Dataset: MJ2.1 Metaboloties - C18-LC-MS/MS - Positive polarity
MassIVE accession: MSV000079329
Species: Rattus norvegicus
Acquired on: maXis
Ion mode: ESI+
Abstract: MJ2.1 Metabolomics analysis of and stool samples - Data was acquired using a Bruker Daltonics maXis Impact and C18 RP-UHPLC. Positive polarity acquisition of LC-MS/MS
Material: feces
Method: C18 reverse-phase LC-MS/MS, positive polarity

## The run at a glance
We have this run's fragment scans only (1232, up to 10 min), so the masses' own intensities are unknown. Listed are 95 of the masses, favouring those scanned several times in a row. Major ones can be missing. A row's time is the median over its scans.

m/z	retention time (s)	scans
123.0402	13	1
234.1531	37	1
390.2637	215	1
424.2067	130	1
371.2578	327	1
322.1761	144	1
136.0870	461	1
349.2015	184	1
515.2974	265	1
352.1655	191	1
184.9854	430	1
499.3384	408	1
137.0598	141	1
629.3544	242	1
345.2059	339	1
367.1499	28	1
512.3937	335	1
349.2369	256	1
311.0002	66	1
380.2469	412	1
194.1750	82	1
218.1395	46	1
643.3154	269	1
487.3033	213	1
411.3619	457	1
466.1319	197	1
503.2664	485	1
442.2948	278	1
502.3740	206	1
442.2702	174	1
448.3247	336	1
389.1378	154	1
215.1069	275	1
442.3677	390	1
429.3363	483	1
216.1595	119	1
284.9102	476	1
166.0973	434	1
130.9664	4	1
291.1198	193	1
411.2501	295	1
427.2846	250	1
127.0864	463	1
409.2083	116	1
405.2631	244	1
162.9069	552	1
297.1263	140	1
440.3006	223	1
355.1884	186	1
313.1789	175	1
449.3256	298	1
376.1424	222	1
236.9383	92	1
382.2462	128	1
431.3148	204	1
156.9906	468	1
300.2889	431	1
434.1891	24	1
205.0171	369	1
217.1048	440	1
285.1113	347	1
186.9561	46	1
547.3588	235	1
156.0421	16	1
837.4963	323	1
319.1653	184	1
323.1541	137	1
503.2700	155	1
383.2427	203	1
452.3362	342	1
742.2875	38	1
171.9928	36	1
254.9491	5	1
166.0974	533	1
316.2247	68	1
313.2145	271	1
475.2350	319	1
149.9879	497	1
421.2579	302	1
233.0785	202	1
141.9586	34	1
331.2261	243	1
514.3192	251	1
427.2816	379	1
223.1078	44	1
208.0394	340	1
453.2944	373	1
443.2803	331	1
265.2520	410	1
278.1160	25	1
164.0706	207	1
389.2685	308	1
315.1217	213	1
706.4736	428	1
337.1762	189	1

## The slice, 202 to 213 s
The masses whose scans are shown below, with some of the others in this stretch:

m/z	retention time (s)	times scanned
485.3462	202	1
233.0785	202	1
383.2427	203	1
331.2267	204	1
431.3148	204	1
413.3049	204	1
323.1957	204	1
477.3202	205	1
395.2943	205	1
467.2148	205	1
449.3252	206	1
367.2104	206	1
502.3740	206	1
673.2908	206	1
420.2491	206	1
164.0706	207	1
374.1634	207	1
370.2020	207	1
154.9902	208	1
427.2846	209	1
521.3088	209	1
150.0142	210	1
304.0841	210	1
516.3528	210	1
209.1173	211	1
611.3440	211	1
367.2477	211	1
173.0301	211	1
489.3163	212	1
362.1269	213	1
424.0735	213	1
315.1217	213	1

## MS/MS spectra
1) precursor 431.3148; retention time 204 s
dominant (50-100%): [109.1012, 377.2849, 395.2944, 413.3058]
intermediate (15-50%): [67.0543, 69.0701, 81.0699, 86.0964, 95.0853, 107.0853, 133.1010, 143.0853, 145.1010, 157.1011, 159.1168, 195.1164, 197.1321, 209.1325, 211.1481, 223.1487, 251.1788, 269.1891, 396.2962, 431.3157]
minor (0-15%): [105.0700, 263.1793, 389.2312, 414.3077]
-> Precursor loses H2O to 413.3058, 2 H2O to 395.2944, 3 H2O to 377.2849. Small ions: 159.1168 C12H15+, 157.1011 C12H13+, 145.1010 C11H13+, 143.0853 C11H11+, 133.1010 C10H13+, 109.1012 C8H13+, 107.0853 C8H11+, 105.0700 C8H9+, 95.0853 C7H11+, 86.0964 C5H12N+, 81.0699 C6H9+, 69.0701 C5H9+, 67.0543 C5H7+. Commonly read as 86.0964 (leucine or isoleucine immonium), though other structures fit. No formula scored well. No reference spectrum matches.

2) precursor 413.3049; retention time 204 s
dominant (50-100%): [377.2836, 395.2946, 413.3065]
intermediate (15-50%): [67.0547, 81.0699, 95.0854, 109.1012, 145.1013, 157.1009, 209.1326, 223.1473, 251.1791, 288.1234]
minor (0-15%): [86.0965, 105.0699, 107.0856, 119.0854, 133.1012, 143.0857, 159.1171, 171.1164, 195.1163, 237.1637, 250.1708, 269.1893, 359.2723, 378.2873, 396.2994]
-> Precursor loses H2O to 395.2946, 2 H2O to 377.2836, 3 H2O to 359.2723. Small ions: 171.1164 C13H15+, 159.1171 C12H15+, 157.1009 C12H13+, 145.1013 C11H13+, 143.0857 C11H11+, 133.1012 C10H13+, 119.0854 C9H11+, 109.1012 C8H13+, 107.0856 C8H11+, 105.0699 C8H9+, 95.0854 C7H11+, 86.0965 C5H12N+, 81.0699 C6H9+, 67.0547 C5H7+. No formula scored well. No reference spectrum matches.

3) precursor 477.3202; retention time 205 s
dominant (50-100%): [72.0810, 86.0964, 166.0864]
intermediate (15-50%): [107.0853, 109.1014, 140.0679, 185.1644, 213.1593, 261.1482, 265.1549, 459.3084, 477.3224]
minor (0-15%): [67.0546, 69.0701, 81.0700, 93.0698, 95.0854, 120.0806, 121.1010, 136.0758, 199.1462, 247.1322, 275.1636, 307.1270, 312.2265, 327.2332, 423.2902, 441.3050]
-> Precursor loses H2O to 459.3084. Small ions: 136.0758 C8H10NO+, 121.1010 C9H13+, 120.0806 C8H10N+, 109.1014 C8H13+, 107.0853 C8H11+, 95.0854 C7H11+, 93.0698 C7H9+, 86.0964 C5H12N+, 81.0700 C6H9+, 72.0810 C4H10N+, 69.0701 C5H9+, 67.0546 C5H7+. Commonly read as 86.0964 (leucine or isoleucine immonium), though other structures fit. No formula scored well. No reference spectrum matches.

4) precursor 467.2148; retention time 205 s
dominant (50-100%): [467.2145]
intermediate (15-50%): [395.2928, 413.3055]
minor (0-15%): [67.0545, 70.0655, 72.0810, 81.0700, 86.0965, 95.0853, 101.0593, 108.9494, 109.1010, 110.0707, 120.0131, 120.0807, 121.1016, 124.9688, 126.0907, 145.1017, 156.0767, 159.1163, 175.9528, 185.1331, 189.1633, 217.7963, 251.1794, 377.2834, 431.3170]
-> Small ions: 159.1163 C12H15+, 156.0767 C6H10N3O2+, 145.1017 C11H13+, 121.1016 C9H13+, 120.0807 C8H10N+, 110.0707 C5H8N3+, 109.1010 C8H13+, 95.0853 C7H11+, 86.0965 C5H12N+, 81.0700 C6H9+, 72.0810 C4H10N+, 70.0655 C4H8N+, 67.0545 C5H7+. Commonly read as 86.0965 (leucine or isoleucine immonium), 70.0655 (proline immonium), though other structures fit. No formula scored well. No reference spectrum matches.

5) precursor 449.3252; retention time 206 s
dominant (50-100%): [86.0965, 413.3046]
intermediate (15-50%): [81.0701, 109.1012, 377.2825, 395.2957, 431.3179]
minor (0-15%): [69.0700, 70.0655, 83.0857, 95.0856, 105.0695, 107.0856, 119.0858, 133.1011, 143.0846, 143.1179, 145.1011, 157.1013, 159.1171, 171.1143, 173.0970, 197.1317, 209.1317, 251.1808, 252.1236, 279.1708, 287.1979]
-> Precursor loses 2 H2O to 413.3046. Small ions: 159.1171 C12H15+, 157.1013 C12H13+, 145.1011 C11H13+, 143.1179 C7H15N2O+, 133.1011 C10H13+, 119.0858 C9H11+, 109.1012 C8H13+, 107.0856 C8H11+, 105.0695 C8H9+, 95.0856 C7H11+, 86.0965 C5H12N+, 83.0857 C6H11+, 81.0701 C6H9+, 70.0655 C4H8N+, 69.0700 C5H9+. Commonly read as 86.0965 (leucine or isoleucine immonium), though other structures fit. No formula scored well. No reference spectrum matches.

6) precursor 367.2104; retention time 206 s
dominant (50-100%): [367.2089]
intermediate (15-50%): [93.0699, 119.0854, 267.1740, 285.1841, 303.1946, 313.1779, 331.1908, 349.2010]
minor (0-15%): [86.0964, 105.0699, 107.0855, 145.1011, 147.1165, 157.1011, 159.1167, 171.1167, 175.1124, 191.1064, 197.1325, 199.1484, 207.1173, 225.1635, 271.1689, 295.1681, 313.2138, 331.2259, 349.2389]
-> Precursor loses H2O to 349.2010, 2 H2O to 331.1908, 3 H2O to 313.1779, CH2O2 + H2O to 303.1946. Small ions: 171.1167 C13H15+, 159.1167 C12H15+, 157.1011 C12H13+, 147.1165 C11H15+, 145.1011 C11H13+, 119.0854 C9H11+, 107.0855 C8H11+, 105.0699 C8H9+, 93.0699 C7H9+, 86.0964 C5H12N+. Commonly read as 86.0964 (leucine or isoleucine immonium), though other structures fit. No formula scored well. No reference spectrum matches.

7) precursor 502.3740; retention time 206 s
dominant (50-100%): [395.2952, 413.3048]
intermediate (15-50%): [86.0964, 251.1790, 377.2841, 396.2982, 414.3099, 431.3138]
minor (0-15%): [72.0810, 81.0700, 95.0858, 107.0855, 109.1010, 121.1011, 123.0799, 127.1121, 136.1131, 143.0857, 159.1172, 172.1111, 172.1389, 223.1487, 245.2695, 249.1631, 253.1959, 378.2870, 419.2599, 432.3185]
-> Ion formula C27H52NO7+; adduct and structure open.

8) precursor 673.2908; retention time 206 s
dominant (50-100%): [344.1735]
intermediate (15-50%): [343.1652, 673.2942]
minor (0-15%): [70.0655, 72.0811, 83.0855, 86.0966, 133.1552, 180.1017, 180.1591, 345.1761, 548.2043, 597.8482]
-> Small ions: 86.0966 C5H12N+, 72.0811 C4H10N+, 70.0655 C4H8N+. No formula scored well. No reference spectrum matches.

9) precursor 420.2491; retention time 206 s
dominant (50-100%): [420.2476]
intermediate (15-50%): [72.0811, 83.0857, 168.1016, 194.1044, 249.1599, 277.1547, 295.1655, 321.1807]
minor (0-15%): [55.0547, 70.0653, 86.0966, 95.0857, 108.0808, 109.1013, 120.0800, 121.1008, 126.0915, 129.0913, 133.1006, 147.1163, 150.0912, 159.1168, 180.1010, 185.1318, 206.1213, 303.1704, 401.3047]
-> Ion formula C22H34N3O5+; adduct and structure open. Estimated probability 0.98.
Fragment ions: 420.2476: C22H34N3O5+ (precursor); 321.1807: C17H25N2O4+ loss of C5H9NO; 303.1704: C17H23N2O3+ loss of C5H11NO2; 295.1655: C15H23N2O4+ loss of C7H11NO; 277.1547: C15H21N2O3+ loss of C7H13NO2; 249.1599: C14H21N2O2+ loss of C8H13NO3; 194.1044: C10H14N2O2+•; 185.1318: C14H17+; 180.1010: C10H14NO2+; 168.1016: C9H14NO2+; 159.1168: C12H15+; 150.0912: C9H12NO+; 147.1163: C11H15+; 133.1006: C10H13+; 129.0913: C7H13O2+; 126.0915: C7H12NO+; 121.1008: C9H13+; 120.0800: C8H10N+; 109.1013: C8H13+; 108.0808: C7H10N+; 95.0857: C7H11+; 86.0966: C5H12N+; 83.0857: C6H11+; 72.0811: C4H10N+; 70.0653: C4H8N+; 55.0547: C4H7+

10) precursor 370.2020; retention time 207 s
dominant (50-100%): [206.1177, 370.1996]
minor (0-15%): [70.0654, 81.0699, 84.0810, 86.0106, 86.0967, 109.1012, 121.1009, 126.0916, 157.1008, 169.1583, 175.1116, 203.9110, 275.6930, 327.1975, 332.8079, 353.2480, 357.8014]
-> Small ions: 86.0967 C5H12N+, 81.0699 C6H9+. Tentative formulas, best first: C22H28NO4+, score 0.48. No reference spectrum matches.

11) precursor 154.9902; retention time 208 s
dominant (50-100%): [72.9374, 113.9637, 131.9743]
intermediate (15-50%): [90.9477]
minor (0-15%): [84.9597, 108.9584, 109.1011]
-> Reads as inorganic or metal-containing ion. Estimated probability 0.80.

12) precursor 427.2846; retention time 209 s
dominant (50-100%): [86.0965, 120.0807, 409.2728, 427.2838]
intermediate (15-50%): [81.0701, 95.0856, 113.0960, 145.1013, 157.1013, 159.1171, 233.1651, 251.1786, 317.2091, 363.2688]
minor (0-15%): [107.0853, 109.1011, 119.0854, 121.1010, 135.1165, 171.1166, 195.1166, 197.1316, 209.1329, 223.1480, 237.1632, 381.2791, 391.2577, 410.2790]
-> Precursor loses CH2O2 to 381.2791, CH2O2 + H2O to 363.2688. Small ions: 171.1166 C13H15+, 159.1171 C12H15+, 157.1013 C12H13+, 145.1013 C11H13+, 135.1165 C10H15+, 121.1010 C9H13+, 120.0807 C8H10N+, 119.0854 C9H11+, 113.0960 C7H13O+, 109.1011 C8H13+, 107.0853 C8H11+, 95.0856 C7H11+, 86.0965 C5H12N+, 81.0701 C6H9+. Commonly read as 120.0807 (phenylalanine immonium), 86.0965 (leucine or isoleucine immonium), though other structures fit. No formula scored well. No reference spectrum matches.

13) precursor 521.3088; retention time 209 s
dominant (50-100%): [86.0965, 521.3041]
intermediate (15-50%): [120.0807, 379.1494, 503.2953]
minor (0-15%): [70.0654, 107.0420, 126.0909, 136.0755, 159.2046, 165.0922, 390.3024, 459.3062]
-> Small ions: 120.0807 C8H10N+, 86.0965 C5H12N+, 70.0654 C4H8N+. Commonly read as 120.0807 (phenylalanine immonium), 86.0965 (leucine or isoleucine immonium), 70.0654 (proline immonium), though other structures fit. No formula scored well. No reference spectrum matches.

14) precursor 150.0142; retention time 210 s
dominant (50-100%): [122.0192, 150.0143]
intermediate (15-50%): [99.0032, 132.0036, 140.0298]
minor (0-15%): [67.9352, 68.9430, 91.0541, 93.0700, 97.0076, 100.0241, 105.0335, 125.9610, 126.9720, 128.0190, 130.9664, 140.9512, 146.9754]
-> Precursor loses H2O to 132.0036, CO to 122.0192. No formula scored well. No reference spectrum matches.

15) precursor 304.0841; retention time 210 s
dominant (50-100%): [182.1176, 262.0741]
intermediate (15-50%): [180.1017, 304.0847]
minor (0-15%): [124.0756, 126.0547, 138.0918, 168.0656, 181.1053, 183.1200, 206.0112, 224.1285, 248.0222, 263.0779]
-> Best ion formula, uncertain: C12H18NO6S+. Estimated probability 0.66.
Fragment ions: 304.0847: C12H18NO6S+ (precursor); 262.0741: C10H16NO5S+ loss of C2H2O; 224.1285: C12H18NO3+ loss of SO3; 182.1176: C10H16NO2+ loss of C2H2O4S; 180.1017: C10H14NO2+ loss of C2H4O4S; 168.0656: C8H10NO3+ loss of C4H8O3S; 126.0547: C6H8NO2+ loss of C6H10O4S; 124.0756: C7H10NO+ loss of C5H8O5S

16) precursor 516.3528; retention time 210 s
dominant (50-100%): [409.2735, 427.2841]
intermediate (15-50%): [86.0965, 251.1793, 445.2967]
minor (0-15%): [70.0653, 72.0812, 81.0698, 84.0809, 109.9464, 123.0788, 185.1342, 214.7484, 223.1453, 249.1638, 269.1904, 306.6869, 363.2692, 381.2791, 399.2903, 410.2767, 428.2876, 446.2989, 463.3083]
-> Ion C27H50NO8+, likely [M+NH4]+ of C27H46O8; structure open. Estimated probability 0.86.
Fragment ions: 445.2967: C27H41O5+; 427.2841: C27H39O4+; 399.2903: C26H39O3+; 381.2791: C26H37O2+; 269.1904: C19H25O+; 251.1793: C19H23+; 249.1638: C19H21+; 81.0698: C6H9+

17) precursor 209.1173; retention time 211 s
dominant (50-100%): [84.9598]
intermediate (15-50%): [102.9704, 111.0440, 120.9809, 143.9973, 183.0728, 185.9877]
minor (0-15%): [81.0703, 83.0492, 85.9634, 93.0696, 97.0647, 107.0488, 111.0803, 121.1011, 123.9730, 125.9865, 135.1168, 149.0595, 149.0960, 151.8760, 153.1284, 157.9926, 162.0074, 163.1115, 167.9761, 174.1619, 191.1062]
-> Probably not a sample metabolite as such: calcium adduct ion, CaC6H21N2O3+. Estimated probability 0.59.

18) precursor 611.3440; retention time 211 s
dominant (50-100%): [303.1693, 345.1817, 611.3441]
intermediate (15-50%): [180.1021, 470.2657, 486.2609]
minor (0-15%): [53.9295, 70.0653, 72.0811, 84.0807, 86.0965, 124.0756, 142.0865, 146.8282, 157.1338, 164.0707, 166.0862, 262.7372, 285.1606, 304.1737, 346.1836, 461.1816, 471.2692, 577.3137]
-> Ion C33H47N4O7+, likely [M+H]+ of C33H46N4O7; structure open. Estimated probability 0.83.
Fragment ions: 611.3441: C33H47N4O7+ (precursor); 486.2609: C26H36N3O6+ loss of C7H11NO; 470.2657: C26H36N3O5+ loss of C7H11NO2; 345.1817: C19H25N2O4+; 303.1693: C17H23N2O3+; 180.1021: C10H14NO2+; 166.0862: C9H12NO2+; 157.1338: C8H17N2O+; 124.0756: C7H10NO+; 86.0965: C5H12N+; 72.0811: C4H10N+; 70.0653: C4H8N+
Possible structures for C33H46N4O7 [M+H]+ (probability): 0.09 CCC1C(C=C2NC(Cc3[nH]c(CC4NC(=O)C(C(C)O)=C4C)c(C)c3CCC(=O)O)=C(CCC(=O)O)C2C)NC(=O)C1C; 0.07 CCC1C(CC2=NC(Cc3[nH]c(CC4NC(=O)C(CCO)=C4C)c(C)c3CCC(=O)O)C(CCC(=O)O)=C2C)NC(=O)C1C (in silico); 0.04 CCC1=C(C)C(Cc2[nH]c(Cc3[nH]c(CC4NC(=O)C(C)C4CCO)c(C)c3CCC(=O)O)c(CCC(=O)O)c2C)NC1=O (in silico); 0.80 other

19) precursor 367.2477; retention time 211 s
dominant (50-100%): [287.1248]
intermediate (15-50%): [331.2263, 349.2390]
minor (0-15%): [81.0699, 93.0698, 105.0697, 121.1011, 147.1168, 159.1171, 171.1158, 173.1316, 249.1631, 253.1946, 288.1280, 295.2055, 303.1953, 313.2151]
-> Best ion formula, uncertain: C21H35O5+. Some main peaks are unassigned, so the spectrum may be mixed.

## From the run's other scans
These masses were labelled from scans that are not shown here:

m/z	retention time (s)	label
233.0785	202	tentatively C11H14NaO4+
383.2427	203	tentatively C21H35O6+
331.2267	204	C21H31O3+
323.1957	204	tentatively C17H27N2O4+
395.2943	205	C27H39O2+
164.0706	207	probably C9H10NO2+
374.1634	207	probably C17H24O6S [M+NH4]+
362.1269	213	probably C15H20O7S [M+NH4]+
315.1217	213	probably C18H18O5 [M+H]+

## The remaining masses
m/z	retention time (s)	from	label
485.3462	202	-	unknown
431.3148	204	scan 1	unknown
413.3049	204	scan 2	unknown
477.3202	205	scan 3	unknown
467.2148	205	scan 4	unknown
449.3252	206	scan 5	unknown
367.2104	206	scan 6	unknown
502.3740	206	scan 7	probably C27H52NO7+
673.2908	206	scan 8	unknown
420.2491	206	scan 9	C22H34N3O5+
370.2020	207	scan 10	unknown
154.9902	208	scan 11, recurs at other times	probably an inorganic or metal-containing ion (perhaps background, or a peak's tail)
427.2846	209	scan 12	unknown
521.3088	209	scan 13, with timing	probably [M+Na]+ of the molecule that gives 516.3528 (C27H46O8)
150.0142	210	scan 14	unknown
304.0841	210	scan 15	tentatively C12H18NO6S+
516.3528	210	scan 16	probably C27H46O8 [M+NH4]+
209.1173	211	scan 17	probably a calcium adduct ion
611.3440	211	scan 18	probably C33H46N4O7 [M+H]+
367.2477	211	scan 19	tentatively C21H35O5+ (the spectrum may be mixed)
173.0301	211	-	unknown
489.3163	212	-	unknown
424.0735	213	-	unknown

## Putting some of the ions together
- At 210 s, 2 masses probably come from one molecule, C27H46O8: 516.3528 [M+NH4]+ and 521.3088 [M+Na]+.